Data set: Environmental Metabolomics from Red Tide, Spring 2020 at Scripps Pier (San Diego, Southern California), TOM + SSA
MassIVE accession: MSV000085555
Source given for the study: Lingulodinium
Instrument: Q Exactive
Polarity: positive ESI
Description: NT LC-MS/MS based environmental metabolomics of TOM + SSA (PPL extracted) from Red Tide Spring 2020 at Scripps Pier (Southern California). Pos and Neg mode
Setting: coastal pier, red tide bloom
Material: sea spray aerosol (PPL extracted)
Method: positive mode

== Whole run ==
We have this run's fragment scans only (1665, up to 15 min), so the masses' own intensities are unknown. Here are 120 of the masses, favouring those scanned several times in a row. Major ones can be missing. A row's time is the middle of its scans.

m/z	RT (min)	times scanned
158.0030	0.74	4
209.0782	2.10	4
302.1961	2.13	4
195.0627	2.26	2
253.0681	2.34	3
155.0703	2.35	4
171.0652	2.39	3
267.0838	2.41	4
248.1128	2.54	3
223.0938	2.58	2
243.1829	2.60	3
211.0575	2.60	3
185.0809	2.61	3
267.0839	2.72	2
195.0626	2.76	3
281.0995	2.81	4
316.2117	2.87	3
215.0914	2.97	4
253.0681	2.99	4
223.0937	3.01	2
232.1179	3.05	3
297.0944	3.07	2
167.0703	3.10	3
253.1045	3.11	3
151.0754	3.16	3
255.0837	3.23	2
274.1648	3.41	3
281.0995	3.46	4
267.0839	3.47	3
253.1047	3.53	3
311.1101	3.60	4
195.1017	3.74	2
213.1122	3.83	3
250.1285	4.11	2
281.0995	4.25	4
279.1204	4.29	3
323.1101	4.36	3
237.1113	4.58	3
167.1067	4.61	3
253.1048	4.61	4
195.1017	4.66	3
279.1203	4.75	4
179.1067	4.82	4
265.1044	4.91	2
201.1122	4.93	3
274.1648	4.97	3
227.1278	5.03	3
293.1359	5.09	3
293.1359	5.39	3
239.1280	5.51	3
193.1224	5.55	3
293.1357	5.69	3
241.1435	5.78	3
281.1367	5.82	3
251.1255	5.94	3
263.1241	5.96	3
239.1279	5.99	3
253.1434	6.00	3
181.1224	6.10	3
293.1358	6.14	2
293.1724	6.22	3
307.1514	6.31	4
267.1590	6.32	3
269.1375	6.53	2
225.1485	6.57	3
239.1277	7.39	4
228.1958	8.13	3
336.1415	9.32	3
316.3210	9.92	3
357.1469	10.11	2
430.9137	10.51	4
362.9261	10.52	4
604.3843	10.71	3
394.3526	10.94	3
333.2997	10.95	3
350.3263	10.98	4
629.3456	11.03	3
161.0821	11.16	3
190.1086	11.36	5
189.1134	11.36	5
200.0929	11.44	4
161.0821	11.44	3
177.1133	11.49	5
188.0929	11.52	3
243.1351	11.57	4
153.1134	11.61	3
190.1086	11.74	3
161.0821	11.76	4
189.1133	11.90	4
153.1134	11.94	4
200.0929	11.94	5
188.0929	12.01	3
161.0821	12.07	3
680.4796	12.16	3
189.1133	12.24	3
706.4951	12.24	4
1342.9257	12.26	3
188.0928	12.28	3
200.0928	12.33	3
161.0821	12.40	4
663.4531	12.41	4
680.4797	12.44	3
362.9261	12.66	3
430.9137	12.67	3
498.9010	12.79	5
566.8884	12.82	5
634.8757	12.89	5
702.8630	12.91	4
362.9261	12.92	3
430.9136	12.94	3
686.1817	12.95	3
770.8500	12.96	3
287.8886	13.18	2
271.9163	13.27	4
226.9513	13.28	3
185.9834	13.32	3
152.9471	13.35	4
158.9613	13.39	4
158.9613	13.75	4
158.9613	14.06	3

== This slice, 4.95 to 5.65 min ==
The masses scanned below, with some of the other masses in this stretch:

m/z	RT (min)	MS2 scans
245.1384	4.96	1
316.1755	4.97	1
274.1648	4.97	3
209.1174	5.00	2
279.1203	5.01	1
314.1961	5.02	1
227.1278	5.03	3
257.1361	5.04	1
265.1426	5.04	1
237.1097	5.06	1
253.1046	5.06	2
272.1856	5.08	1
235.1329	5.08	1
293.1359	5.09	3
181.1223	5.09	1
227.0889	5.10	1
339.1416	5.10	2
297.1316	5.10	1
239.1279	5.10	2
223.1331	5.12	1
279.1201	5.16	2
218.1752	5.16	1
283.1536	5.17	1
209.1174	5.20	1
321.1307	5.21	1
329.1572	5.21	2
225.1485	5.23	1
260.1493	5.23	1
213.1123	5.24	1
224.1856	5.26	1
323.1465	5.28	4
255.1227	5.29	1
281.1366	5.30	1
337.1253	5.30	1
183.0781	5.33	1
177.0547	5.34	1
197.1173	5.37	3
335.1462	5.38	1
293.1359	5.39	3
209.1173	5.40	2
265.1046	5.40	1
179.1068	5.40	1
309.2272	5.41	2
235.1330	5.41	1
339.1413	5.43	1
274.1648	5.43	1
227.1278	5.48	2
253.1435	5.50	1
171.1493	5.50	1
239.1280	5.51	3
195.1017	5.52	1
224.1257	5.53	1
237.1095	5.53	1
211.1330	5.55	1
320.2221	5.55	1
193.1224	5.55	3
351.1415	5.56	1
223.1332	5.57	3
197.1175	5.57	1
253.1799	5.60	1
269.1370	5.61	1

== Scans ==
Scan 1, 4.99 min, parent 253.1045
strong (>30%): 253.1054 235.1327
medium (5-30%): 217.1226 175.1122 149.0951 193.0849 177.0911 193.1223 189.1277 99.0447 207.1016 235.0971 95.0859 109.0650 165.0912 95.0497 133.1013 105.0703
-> C11H18NaO5+; most likely C11H18O5 as [M+Na]+. No structure assigned. This scan alone may not settle the call. Estimated probability 0.77.
Annotated peaks: 95.0497: C6H7O+; 95.0859: C7H11+; 99.0447: C5H7O2+; 105.0703: C8H9+; 109.0650: C7H9O+; 133.1013: C10H13+; 149.0951: C8H14NaO+; 165.0912: C10H13O2+; 177.0911: C11H13O2+; 193.0849: C9H14NaO3+ loss of C2H4O2; 253.1054: C11H18NaO5+ precursor

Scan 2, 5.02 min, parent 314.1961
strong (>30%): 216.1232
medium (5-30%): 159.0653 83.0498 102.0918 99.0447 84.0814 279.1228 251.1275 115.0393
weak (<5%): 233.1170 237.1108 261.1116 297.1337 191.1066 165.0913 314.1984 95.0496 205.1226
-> Tentative composition C16H28NO5+. The call may need more than this one scan. Estimated probability 0.65.
Annotated peaks: 83.0498: C5H7O+; 84.0814: C5H10N+; 99.0447: C5H7O2+; 102.0918: C5H12NO+; 115.0393: C5H7O3+; 159.0653: C7H11O4+; 216.1232: C10H18NO4+ loss of C6H10O; 314.1984: C16H28NO5+ precursor

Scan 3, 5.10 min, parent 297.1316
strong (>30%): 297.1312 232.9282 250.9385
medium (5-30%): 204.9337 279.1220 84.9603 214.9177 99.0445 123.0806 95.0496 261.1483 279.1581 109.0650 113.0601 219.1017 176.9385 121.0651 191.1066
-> Tentative composition C13H22NaO6+. Another ion of the same compound would help confirm this.

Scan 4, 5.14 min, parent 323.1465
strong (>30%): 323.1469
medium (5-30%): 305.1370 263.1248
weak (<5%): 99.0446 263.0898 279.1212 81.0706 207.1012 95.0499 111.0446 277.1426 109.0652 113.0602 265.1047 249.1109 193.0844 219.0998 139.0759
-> C15H24NaO6+; most likely C15H24O6 as [M+Na]+. No structure assigned. Estimated probability 0.88.
Annotated peaks: 81.0706: C6H9+; 95.0499: C6H7O+; 99.0446: C5H7O2+; 109.0652: C7H9O+; 111.0446: C6H7O2+; 113.0602: C6H9O2+; 139.0759: C8H11O2+; 193.0844: C9H14NaO3+; 207.1012: C12H15O3+; 219.0998: C11H16NaO3+; 249.1109: C12H18NaO4+ loss of C3H6O2; 263.0898: C12H16NaO5+ loss of C3H8O; 265.1047: C12H18NaO5+ loss of C3H6O; 277.1426: C14H22NaO4+ loss of CH2O2; 279.1212: C13H20NaO5+ loss of C2H4O; 305.1370: C15H22NaO5+ loss of H2O; 323.1469: C15H24NaO6+ precursor

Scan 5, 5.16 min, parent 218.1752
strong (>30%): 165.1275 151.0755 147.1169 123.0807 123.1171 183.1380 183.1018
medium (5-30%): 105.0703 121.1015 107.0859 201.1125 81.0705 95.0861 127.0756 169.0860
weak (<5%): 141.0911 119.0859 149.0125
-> Tentative composition C11H24NO3+. The call may need more than this one scan. Estimated probability 0.84.
Annotated peaks: 81.0705: C6H9+; 95.0861: C7H11+; 105.0703: C8H9+; 107.0859: C8H11+; 119.0859: C9H11+; 121.1015: C9H13+; 123.0807: C8H11O+; 123.1171: C9H15+; 141.0911: C8H13O2+; 147.1169: C11H15+; 165.1275: C11H17O+ loss of 2 H2O + NH3; 183.1380: C11H19O2+ loss of H2O + NH3

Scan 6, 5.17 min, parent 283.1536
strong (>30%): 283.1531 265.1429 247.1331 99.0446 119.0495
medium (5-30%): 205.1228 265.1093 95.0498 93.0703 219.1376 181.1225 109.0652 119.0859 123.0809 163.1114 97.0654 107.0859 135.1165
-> Losses from the precursor: H2O to 265.1429, 2 H2O to 247.1331, CH2O2 + H2O to 219.1376. By mass alone: 123.0809 C8H11O+, 119.0859 C9H11+, 109.0652 C7H9O+, 107.0859 C8H11+, 99.0446 C5H7O2+, 97.0654 C6H9O+, 95.0498 C6H7O+, 93.0703 C7H9+.

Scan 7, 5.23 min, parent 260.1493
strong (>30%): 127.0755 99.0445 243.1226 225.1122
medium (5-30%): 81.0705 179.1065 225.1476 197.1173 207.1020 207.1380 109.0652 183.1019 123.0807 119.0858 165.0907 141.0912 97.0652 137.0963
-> Composition C12H22NO5+; not identified further. Estimated probability 1.00.
Annotated peaks: 81.0705: C6H9+; 97.0652: C6H9O+; 99.0445: C5H7O2+; 109.0652: C7H9O+; 119.0858: C9H11+; 123.0807: C8H11O+; 127.0755: C7H11O2+; 137.0963: C9H13O+; 141.0912: C8H13O2+; 165.0907: C10H13O2+; 179.1065: C11H15O2+; 183.1019: C10H15O3+ loss of C2H7NO2; 197.1173: C11H17O3+ loss of CH5NO2; 207.1020: C12H15O3+ loss of 2 H2O + NH3; 225.1122: C12H17O4+ loss of H2O + NH3; 243.1226: C12H19O5+ loss of NH3

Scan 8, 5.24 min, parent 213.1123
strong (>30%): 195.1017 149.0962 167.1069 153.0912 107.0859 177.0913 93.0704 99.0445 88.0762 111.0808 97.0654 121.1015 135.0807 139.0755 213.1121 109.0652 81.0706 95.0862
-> Composition C11H17O4+; not identified further. Estimated probability 1.00.
Annotated peaks: 81.0706: C6H9+; 93.0704: C7H9+; 95.0862: C7H11+; 97.0654: C6H9O+; 99.0445: C5H7O2+; 107.0859: C8H11+; 109.0652: C7H9O+; 111.0808: C7H11O+; 121.1015: C9H13+ loss of C2H4O4; 135.0807: C9H11O+ loss of C2H6O3; 139.0755: C8H11O2+ loss of C3H6O2; 149.0962: C10H13O+ loss of CH2O2 + H2O; 153.0912: C9H13O2+ loss of C2H4O2; 167.1069: C10H15O2+ loss of CH2O2; 177.0913: C11H13O2+ loss of 2 H2O; 195.1017: C11H15O3+ loss of H2O; 213.1121: C11H17O4+ precursor

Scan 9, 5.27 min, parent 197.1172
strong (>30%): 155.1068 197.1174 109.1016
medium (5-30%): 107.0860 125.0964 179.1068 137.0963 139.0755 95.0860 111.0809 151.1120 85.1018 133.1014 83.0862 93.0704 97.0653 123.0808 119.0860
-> Composition C11H17O3+; not identified further. Estimated probability 1.00.
Annotated peaks: 83.0862: C6H11+; 85.1018: C6H13+; 93.0704: C7H9+; 95.0860: C7H11+; 97.0653: C6H9O+; 107.0860: C8H11+ loss of C3H6O3; 109.1016: C8H13+ loss of C3H4O3; 111.0809: C7H11O+ loss of C4H6O2; 119.0860: C9H11+ loss of C2H6O3; 123.0808: C8H11O+ loss of C3H6O2; 125.0964: C8H13O+ loss of C3H4O2; 133.1014: C10H13+ loss of CH2O2 + H2O; 137.0963: C9H13O+ loss of C2H4O2; 139.0755: C8H11O2+ loss of C3H6O; 151.1120: C10H15O+ loss of CH2O2; 155.1068: C9H15O2+ loss of C2H2O; 179.1068: C11H15O2+ loss of H2O; 197.1174: C11H17O3+ precursor

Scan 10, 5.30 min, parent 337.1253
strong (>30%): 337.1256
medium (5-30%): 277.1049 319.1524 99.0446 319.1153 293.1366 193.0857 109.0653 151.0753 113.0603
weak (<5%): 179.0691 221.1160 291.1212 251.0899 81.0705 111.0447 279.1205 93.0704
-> Tentative composition C15H22NaO7+. Another ion of the same compound would help confirm this. Estimated probability 0.72.
Annotated peaks: 81.0705: C6H9+; 93.0704: C7H9+; 99.0446: C5H7O2+; 109.0653: C7H9O+; 111.0447: C6H7O2+; 113.0603: C6H9O2+; 151.0753: C9H11O2+; 179.0691: C8H12NaO3+; 193.0857: C11H13O3+; 221.1160: C11H18NaO3+; 251.0899: C11H16NaO5+ loss of C4H6O2; 277.1049: C13H18NaO5+ loss of C2H4O2; 279.1205: C13H20NaO5+ loss of C2H2O2; 291.1212: C14H20NaO5+ loss of CH2O2; 293.1366: C14H22NaO5+ loss of CO2; 319.1153: C15H20NaO6+ loss of H2O; 337.1256: C15H22NaO7+ precursor

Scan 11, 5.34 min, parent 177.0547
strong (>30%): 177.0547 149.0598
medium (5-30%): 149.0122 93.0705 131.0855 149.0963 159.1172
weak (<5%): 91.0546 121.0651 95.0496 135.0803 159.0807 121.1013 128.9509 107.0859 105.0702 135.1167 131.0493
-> C10H9O3+; most likely C10H8O3 as [M+H]+. No structure assigned. Estimated probability 0.79.
Annotated peaks: 91.0546: C7H7+ loss of C3H2O3; 93.0705: C7H9+ loss of C3O3; 95.0496: C6H7O+ loss of C4H2O2; 105.0702: C8H9+ loss of C2O3; 121.0651: C8H9O+ loss of C2O2; 131.0493: C9H7O+ loss of CH2O2; 149.0598: C9H9O2+ loss of CO; 177.0547: C10H9O3+ precursor

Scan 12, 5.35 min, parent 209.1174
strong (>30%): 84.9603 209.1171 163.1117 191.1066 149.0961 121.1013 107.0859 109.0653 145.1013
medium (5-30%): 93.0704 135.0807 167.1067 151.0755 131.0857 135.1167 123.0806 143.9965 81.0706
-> Composition C12H17O3+; not identified further. Estimated probability 0.99.
Annotated peaks: 81.0706: C6H9+; 93.0704: C7H9+; 107.0859: C8H11+; 109.0653: C7H9O+; 121.1013: C9H13+ loss of C3H4O3; 123.0806: C8H11O+ loss of C4H6O2; 131.0857: C10H11+ loss of C2H6O3; 135.0807: C9H11O+ loss of C3H6O2; 135.1167: C10H15+ loss of C2H2O3; 145.1013: C11H13+ loss of CH2O2 + H2O; 149.0961: C10H13O+ loss of C2H4O2; 151.0755: C9H11O2+ loss of C3H6O; 163.1117: C11H15O+ loss of CH2O2; 167.1067: C10H15O2+ loss of C2H2O; 191.1066: C12H15O2+ loss of H2O; 209.1171: C12H17O3+ precursor

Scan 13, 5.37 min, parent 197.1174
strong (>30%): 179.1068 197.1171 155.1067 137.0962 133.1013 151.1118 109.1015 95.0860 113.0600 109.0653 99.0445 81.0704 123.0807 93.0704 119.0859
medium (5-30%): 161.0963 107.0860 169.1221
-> C11H17O3+; most likely C11H16O3 as [M+H]+. No structure assigned. Estimated probability 0.75.
Annotated peaks: 81.0704: C6H9+; 93.0704: C7H9+; 95.0860: C7H11+; 99.0445: C5H7O2+ loss of C6H10O; 107.0860: C8H11+ loss of C3H6O3; 109.0653: C7H9O+ loss of C4H8O2; 109.1015: C8H13+ loss of C3H4O3; 113.0600: C6H9O2+ loss of C5H8O; 119.0859: C9H11+ loss of C2H6O3; 123.0807: C8H11O+ loss of C3H6O2; 133.1013: C10H13+ loss of CH2O2 + H2O; 137.0962: C9H13O+ loss of C2H4O2; 151.1118: C10H15O+ loss of CH2O2; 155.1067: C9H15O2+ loss of C2H2O; 161.0963: C11H13O+ loss of 2 H2O; 169.1221: C10H17O2+ loss of CO; 179.1068: C11H15O2+ loss of H2O; 197.1171: C11H17O3+ precursor
Structure candidates for C11H16O3 [M+H]+, most likely first: Loliolide, CC1(C)CC(O)CC2(C)OC(=O)C=C12 26%; 2-acetyl-4,4,6-trimethylcyclohexane-1,3-dione, CC(=O)C1C(=O)C(C)CC(C)(C)C1=O 3%; not listed 71%

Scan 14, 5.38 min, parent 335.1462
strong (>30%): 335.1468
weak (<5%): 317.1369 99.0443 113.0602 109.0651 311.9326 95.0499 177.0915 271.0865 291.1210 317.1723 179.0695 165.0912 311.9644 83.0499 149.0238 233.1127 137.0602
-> Tentative composition C16H24NaO6+. Estimated probability 0.84.
Annotated peaks: 83.0499: C5H7O+; 95.0499: C6H7O+; 99.0443: C5H7O2+; 109.0651: C7H9O+; 113.0602: C6H9O2+; 137.0602: C8H9O2+; 149.0238: C8H5O3+; 165.0912: C10H13O2+; 177.0915: C11H13O2+; 291.1210: C14H20NaO5+ loss of C2H4O; 317.1369: C16H22NaO5+ loss of H2O; 335.1468: C16H24NaO6+ precursor

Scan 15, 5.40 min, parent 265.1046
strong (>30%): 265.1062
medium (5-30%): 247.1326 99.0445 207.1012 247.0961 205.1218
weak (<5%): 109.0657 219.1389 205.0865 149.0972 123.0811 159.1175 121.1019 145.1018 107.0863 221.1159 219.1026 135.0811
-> C12H18NaO5+; most likely C12H18O5 as [M+Na]+. No structure assigned. Estimated probability 0.79.
Annotated peaks: 99.0445: C5H7O2+; 107.0863: C8H11+; 109.0657: C7H9O+; 121.1019: C9H13+; 123.0811: C8H11O+; 135.0811: C9H11O+; 145.1018: C11H13+; 149.0972: C10H13O+; 205.0865: C12H13O3+; 221.1159: C11H18NaO3+ loss of CO2; 265.1062: C12H18NaO5+ precursor

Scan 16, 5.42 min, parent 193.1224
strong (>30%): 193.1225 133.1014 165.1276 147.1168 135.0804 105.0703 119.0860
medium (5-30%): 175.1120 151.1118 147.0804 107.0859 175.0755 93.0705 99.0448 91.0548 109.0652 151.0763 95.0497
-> Composition C12H17O2+; not identified further. Estimated probability 0.99.
Annotated peaks: 91.0548: C7H7+; 93.0705: C7H9+; 95.0497: C6H7O+ loss of C6H10O; 99.0448: C5H7O2+ loss of C7H10; 105.0703: C8H9+ loss of C4H8O2; 107.0859: C8H11+ loss of C4H6O2; 109.0652: C7H9O+ loss of C5H8O; 119.0860: C9H11+ loss of C3H6O2; 133.1014: C10H13+ loss of C2H4O2; 135.0804: C9H11O+ loss of C3H6O; 147.0804: C10H11O+ loss of C2H6O; 147.1168: C11H15+ loss of CH2O2; 151.0763: C9H11O2+ loss of C3H6; 151.1118: C10H15O+ loss of C2H2O; 165.1276: C11H17O+ loss of CO; 175.1120: C12H15O+ loss of H2O; 193.1225: C12H17O2+ precursor

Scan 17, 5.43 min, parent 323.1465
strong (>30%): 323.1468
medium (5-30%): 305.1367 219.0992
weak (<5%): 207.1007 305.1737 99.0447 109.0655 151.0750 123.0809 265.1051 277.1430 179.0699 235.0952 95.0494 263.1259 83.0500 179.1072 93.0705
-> Composition C15H24NaO6+; not identified further. Estimated probability 0.90.
Annotated peaks: 83.0500: C5H7O+; 93.0705: C7H9+; 95.0494: C6H7O+; 99.0447: C5H7O2+; 109.0655: C7H9O+; 123.0809: C8H11O+; 151.0750: C9H11O2+; 179.0699: C10H11O3+; 179.1072: C11H15O2+; 207.1007: C10H16NaO3+; 219.0992: C11H16NaO3+; 235.0952: C11H16NaO4+ loss of C4H8O2; 263.1259: C13H20NaO4+ loss of C2H4O2; 265.1051: C12H18NaO5+ loss of C3H6O; 277.1430: C14H22NaO4+ loss of CH2O2; 305.1367: C15H22NaO5+ loss of H2O; 323.1468: C15H24NaO6+ precursor

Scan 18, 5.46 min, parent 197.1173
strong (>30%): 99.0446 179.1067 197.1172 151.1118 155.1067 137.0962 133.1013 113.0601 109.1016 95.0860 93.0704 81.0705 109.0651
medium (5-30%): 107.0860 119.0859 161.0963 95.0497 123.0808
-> C11H17O3+; most likely C11H16O3 as [M+H]+. No structure assigned. Estimated probability 0.76.
Annotated peaks: 81.0705: C6H9+; 93.0704: C7H9+; 95.0497: C6H7O+; 95.0860: C7H11+; 99.0446: C5H7O2+ loss of C6H10O; 107.0860: C8H11+ loss of C3H6O3; 109.0651: C7H9O+ loss of C4H8O2; 109.1016: C8H13+ loss of C3H4O3; 113.0601: C6H9O2+ loss of C5H8O; 119.0859: C9H11+ loss of C2H6O3; 123.0808: C8H11O+ loss of C3H6O2; 133.1013: C10H13+ loss of CH2O2 + H2O; 137.0962: C9H13O+ loss of C2H4O2; 151.1118: C10H15O+ loss of CH2O2; 155.1067: C9H15O2+ loss of C2H2O; 161.0963: C11H13O+ loss of 2 H2O; 179.1067: C11H15O2+ loss of H2O; 197.1172: C11H17O3+ precursor
Structure candidates for C11H16O3 [M+H]+, most likely first: Loliolide, CC1(C)CC(O)CC2(C)OC(=O)C=C12 10%; not listed 90%

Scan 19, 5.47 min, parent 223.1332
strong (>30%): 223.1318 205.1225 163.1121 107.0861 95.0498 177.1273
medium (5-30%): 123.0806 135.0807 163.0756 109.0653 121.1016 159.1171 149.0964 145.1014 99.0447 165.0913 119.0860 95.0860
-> Level 3: related to the [M+H-2H2O]+ ion of Dihydroartemisinin, CC1CCC2C(C)C(O)OC3OC4(C)CCC1C32OO4, with -C2H2 (-26.0157 Da). Ion formula C13H19O3+. Treat the relationship as a lead only.
Annotated peaks: 95.0498: C6H7O+; 95.0860: C7H11+; 99.0447: C5H7O2+; 107.0861: C8H11+; 109.0653: C7H9O+; 119.0860: C9H11+; 121.1016: C9H13+; 123.0806: C8H11O+; 135.0807: C9H11O+ loss of C4H8O2; 145.1014: C11H13+ loss of C2H6O3; 149.0964: C10H13O+ loss of C3H6O2; 159.1171: C12H15+ loss of CH2O2 + H2O; 163.1121: C11H15O+ loss of C2H4O2; 165.0913: C10H13O2+ loss of C3H6O; 177.1273: C12H17O+ loss of CH2O2; 205.1225: C13H17O2+ loss of H2O; 223.1318: C13H19O3+ precursor

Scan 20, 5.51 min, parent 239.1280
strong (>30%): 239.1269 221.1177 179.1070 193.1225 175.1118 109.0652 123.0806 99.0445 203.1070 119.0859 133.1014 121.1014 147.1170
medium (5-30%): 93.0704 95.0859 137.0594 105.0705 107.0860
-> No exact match. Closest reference: artemisinin, CC1CCC2C(C)C(=O)OC3OC4(C)CCC1C32OO4 ([M+H-H2O]+ 265.1434), shifted by -26.0157 (-C2H2). Ion formula C13H19O4+. The scaffold is a hypothesis.
Annotated peaks: 93.0704: C7H9+; 95.0859: C7H11+; 99.0445: C5H7O2+; 105.0705: C8H9+; 107.0860: C8H11+; 109.0652: C7H9O+; 119.0859: C9H11+; 121.1014: C9H13+; 123.0806: C8H11O+; 133.1014: C10H13+; 147.1170: C11H15+ loss of C2H4O4; 175.1118: C12H15O+ loss of CH2O2 + H2O; 179.1070: C11H15O2+ loss of C2H4O2; 193.1225: C12H17O2+ loss of CH2O2; 203.1070: C13H15O2+ loss of 2 H2O; 221.1177: C13H17O3+ loss of H2O; 239.1269: C13H19O4+ precursor

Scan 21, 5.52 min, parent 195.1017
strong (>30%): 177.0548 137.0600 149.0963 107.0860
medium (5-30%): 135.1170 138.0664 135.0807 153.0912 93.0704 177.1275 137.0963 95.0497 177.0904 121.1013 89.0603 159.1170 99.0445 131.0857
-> Composition C11H15O3+; not identified further. Estimated probability 1.00.
Annotated peaks: 93.0704: C7H9+; 95.0497: C6H7O+; 99.0445: C5H7O2+ loss of C6H8O; 107.0860: C8H11+ loss of C3H4O3; 121.1013: C9H13+ loss of C2H2O3; 131.0857: C10H11+ loss of CH2O2 + H2O; 135.0807: C9H11O+ loss of C2H4O2; 137.0600: C8H9O2+ loss of C3H6O; 137.0963: C9H13O+ loss of C2H2O2; 149.0963: C10H13O+ loss of CH2O2; 153.0912: C9H13O2+ loss of C2H2O

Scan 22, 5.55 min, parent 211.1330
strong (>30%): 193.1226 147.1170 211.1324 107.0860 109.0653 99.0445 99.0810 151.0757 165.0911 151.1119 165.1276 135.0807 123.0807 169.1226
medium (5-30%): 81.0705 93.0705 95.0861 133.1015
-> C12H19O3+; most likely C12H18O3 as [M+H]+. No structure assigned. Estimated probability 0.84.
Annotated peaks: 81.0705: C6H9+; 93.0705: C7H9+; 95.0861: C7H11+; 99.0445: C5H7O2+; 99.0810: C6H11O+; 107.0860: C8H11+; 109.0653: C7H9O+; 123.0807: C8H11O+ loss of C4H8O2; 133.1015: C10H13+ loss of C2H6O3; 135.0807: C9H11O+ loss of C3H8O2; 147.1170: C11H15+ loss of CH2O2 + H2O; 151.0757: C9H11O2+ loss of C3H8O; 151.1119: C10H15O+ loss of C2H4O2; 165.0911: C10H13O2+ loss of C2H6O; 165.1276: C11H17O+ loss of CH2O2; 169.1226: C10H17O2+ loss of C2H2O; 193.1226: C12H17O2+ loss of H2O; 211.1324: C12H19O3+ precursor

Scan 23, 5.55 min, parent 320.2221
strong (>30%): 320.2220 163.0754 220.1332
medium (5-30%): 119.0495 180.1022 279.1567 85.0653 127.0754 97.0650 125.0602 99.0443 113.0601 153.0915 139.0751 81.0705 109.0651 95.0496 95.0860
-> C19H30NO3+; most likely C19H29NO3 as [M+H]+. No structure assigned. Estimated probability 0.84.
Annotated peaks: 81.0705: C6H9+; 85.0653: C5H9O+; 95.0496: C6H7O+; 95.0860: C7H11+; 97.0650: C6H9O+; 99.0443: C5H7O2+; 109.0651: C7H9O+; 113.0601: C6H9O2+; 119.0495: C8H7O+; 125.0602: C7H9O2+; 127.0754: C7H11O2+; 139.0751: C8H11O2+; 153.0915: C9H13O2+; 163.0754: C10H11O2+; 180.1022: C10H14NO2+; 220.1332: C13H18NO2+; 320.2220: C19H30NO3+ precursor
Structure candidates for C19H29NO3 [M+H]+, most likely first: Cc1ccc(C(=O)OCCN2C(C)(C)CC(O)CC2(C)C)cc1 (in silico) 11%; not listed 89%

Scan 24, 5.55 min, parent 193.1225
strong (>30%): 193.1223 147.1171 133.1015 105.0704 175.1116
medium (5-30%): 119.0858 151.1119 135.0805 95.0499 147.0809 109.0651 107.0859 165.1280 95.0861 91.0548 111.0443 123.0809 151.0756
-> Composition C12H17O2+; not identified further. Estimated probability 0.99.
Annotated peaks: 91.0548: C7H7+; 95.0499: C6H7O+ loss of C6H10O; 95.0861: C7H11+ loss of C5H6O2; 105.0704: C8H9+ loss of C4H8O2; 107.0859: C8H11+ loss of C4H6O2; 109.0651: C7H9O+ loss of C5H8O; 111.0443: C6H7O2+ loss of C6H10; 119.0858: C9H11+ loss of C3H6O2; 123.0809: C8H11O+ loss of C4H6O; 133.1015: C10H13+ loss of C2H4O2; 135.0805: C9H11O+ loss of C3H6O; 147.0809: C10H11O+ loss of C2H6O; 147.1171: C11H15+ loss of CH2O2; 151.0756: C9H11O2+ loss of C3H6; 151.1119: C10H15O+ loss of C2H2O; 165.1280: C11H17O+ loss of CO; 175.1116: C12H15O+ loss of H2O; 193.1223: C12H17O2+ precursor

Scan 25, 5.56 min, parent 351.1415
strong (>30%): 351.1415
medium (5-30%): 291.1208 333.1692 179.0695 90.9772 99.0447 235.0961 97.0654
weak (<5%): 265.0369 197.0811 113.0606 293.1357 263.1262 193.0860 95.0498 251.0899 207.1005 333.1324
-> Tentative composition C16H24NaO7+. Estimated probability 0.84.
Annotated peaks: 95.0498: C6H7O+; 97.0654: C6H9O+; 99.0447: C5H7O2+; 113.0606: C6H9O2+; 193.0860: C11H13O3+; 197.0811: C10H13O4+; 207.1005: C10H16NaO3+; 251.0899: C11H16NaO5+; 263.1262: C13H20NaO4+ loss of C3H4O3; 291.1208: C14H20NaO5+ loss of C2H4O2; 293.1357: C14H22NaO5+ loss of C2H2O2; 333.1324: C16H22NaO6+ loss of H2O; 351.1415: C16H24NaO7+ precursor

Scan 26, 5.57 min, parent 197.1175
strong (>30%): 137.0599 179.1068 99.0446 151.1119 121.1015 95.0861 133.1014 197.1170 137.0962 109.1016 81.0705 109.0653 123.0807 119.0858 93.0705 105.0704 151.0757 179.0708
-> C11H17O3+; most likely C11H16O3 as [M+H]+. No structure assigned. Estimated probability 0.95.
Annotated peaks: 81.0705: C6H9+; 93.0705: C7H9+; 95.0861: C7H11+; 99.0446: C5H7O2+ loss of C6H10O; 105.0704: C8H9+ loss of C3H8O3; 109.0653: C7H9O+ loss of C4H8O2; 109.1016: C8H13+ loss of C3H4O3; 119.0858: C9H11+ loss of C2H6O3; 121.1015: C9H13+ loss of C2H4O3; 123.0807: C8H11O+ loss of C3H6O2; 133.1014: C10H13+ loss of CH2O2 + H2O; 137.0599: C8H9O2+ loss of C3H8O; 137.0962: C9H13O+ loss of C2H4O2; 151.0757: C9H11O2+ loss of C2H6O; 151.1119: C10H15O+ loss of CH2O2; 179.1068: C11H15O2+ loss of H2O; 197.1170: C11H17O3+ precursor
Structure candidates for C11H16O3 [M+H]+, most likely first: Loliolide, CC1(C)CC(O)CC2(C)OC(=O)C=C12 30%; not listed 70%

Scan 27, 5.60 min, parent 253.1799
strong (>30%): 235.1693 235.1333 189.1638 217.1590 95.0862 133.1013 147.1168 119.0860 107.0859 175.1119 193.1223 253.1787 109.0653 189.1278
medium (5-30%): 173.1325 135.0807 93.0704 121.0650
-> C15H25O3+; most likely C15H24O3 as [M+H]+. No structure assigned. Estimated probability 0.89.
Annotated peaks: 93.0704: C7H9+; 95.0862: C7H11+; 107.0859: C8H11+; 109.0653: C7H9O+; 119.0860: C9H11+; 121.0650: C8H9O+; 133.1013: C10H13+; 135.0807: C9H11O+; 147.1168: C11H15+; 173.1325: C13H17+; 175.1119: C12H15O+; 189.1278: C13H17O+; 189.1638: C14H21+ loss of CH2O2 + H2O; 193.1223: C12H17O2+ loss of C3H8O; 217.1590: C15H21O+ loss of 2 H2O; 235.1693: C15H23O2+ loss of H2O; 253.1787: C15H25O3+ precursor

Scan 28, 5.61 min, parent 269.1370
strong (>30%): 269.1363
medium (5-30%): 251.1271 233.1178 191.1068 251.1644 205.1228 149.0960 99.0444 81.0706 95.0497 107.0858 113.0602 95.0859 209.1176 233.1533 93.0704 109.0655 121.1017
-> Losses from the precursor: H2O to 251.1271, 2 H2O to 233.1178, CH2O2 + H2O to 205.1228, C6H10O5 to 107.0858. By mass alone: 121.1017 C9H13+, 113.0602 C6H9O2+, 107.0858 C8H11+, 99.0444 C5H7O2+, 95.0859 C7H11+, 95.0497 C6H7O+, 93.0704 C7H9+, 81.0706 C6H9+.

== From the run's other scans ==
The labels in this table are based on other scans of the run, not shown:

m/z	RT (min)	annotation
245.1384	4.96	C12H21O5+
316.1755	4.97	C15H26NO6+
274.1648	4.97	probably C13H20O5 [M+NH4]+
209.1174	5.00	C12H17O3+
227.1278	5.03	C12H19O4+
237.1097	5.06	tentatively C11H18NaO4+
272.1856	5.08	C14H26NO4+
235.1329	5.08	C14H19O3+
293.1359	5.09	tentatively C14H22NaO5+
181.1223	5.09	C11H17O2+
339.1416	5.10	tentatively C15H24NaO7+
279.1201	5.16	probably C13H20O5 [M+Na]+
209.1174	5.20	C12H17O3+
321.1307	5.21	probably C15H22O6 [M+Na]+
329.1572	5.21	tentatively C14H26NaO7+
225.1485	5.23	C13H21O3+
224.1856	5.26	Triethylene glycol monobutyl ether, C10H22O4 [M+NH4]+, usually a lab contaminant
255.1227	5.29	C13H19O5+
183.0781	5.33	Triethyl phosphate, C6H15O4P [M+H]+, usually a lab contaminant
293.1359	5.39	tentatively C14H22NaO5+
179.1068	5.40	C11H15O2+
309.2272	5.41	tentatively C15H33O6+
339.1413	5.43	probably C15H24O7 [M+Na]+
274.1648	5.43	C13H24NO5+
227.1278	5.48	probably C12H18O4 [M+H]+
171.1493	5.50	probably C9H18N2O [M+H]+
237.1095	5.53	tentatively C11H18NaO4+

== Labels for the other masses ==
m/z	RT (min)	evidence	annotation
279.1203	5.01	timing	probably [M+Na]+ of the molecule that gives 274.1648 (C13H20O5)
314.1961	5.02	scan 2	tentatively C16H28NO5+
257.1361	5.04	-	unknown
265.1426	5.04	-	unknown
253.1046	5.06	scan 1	probably C11H18O5 [M+Na]+
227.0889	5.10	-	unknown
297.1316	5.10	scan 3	tentatively C13H22NaO6+
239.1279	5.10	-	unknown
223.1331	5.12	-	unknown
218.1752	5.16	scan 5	tentatively C11H24NO3+
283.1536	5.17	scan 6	unknown
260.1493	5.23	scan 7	C12H22NO5+
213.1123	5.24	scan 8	C11H17O4+
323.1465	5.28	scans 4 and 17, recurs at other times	probably C15H24O6 [M+Na]+ (perhaps background, or a peak's tail)
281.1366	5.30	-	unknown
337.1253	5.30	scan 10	tentatively C15H22NaO7+
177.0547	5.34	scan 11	probably C10H8O3 [M+H]+
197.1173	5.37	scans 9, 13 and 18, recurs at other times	probably C11H16O3 [M+H]+ (perhaps background, or a peak's tail)
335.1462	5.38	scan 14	tentatively C16H24NaO6+
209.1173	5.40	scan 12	C12H17O3+
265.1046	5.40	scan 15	probably C12H18O5 [M+Na]+
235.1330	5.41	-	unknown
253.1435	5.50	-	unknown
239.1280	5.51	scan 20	C13H19O4+
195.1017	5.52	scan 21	C11H15O3+
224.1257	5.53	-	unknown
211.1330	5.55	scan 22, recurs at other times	probably C12H18O3 [M+H]+ (perhaps background, or a peak's tail)
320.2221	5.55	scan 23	probably C19H29NO3 [M+H]+
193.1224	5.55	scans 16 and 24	C12H17O2+
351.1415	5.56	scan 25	tentatively C16H24NaO7+
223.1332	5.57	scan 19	C13H19O3+
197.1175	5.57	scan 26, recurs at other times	probably C11H16O3 [M+H]+ (perhaps background, or a peak's tail)
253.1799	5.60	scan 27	probably C15H24O3 [M+H]+
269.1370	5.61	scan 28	unknown

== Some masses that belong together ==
- At 4.97 min, 2 masses probably come from one molecule, C13H20O5: 274.1648 [M+NH4]+ and 279.1203 [M+Na]+.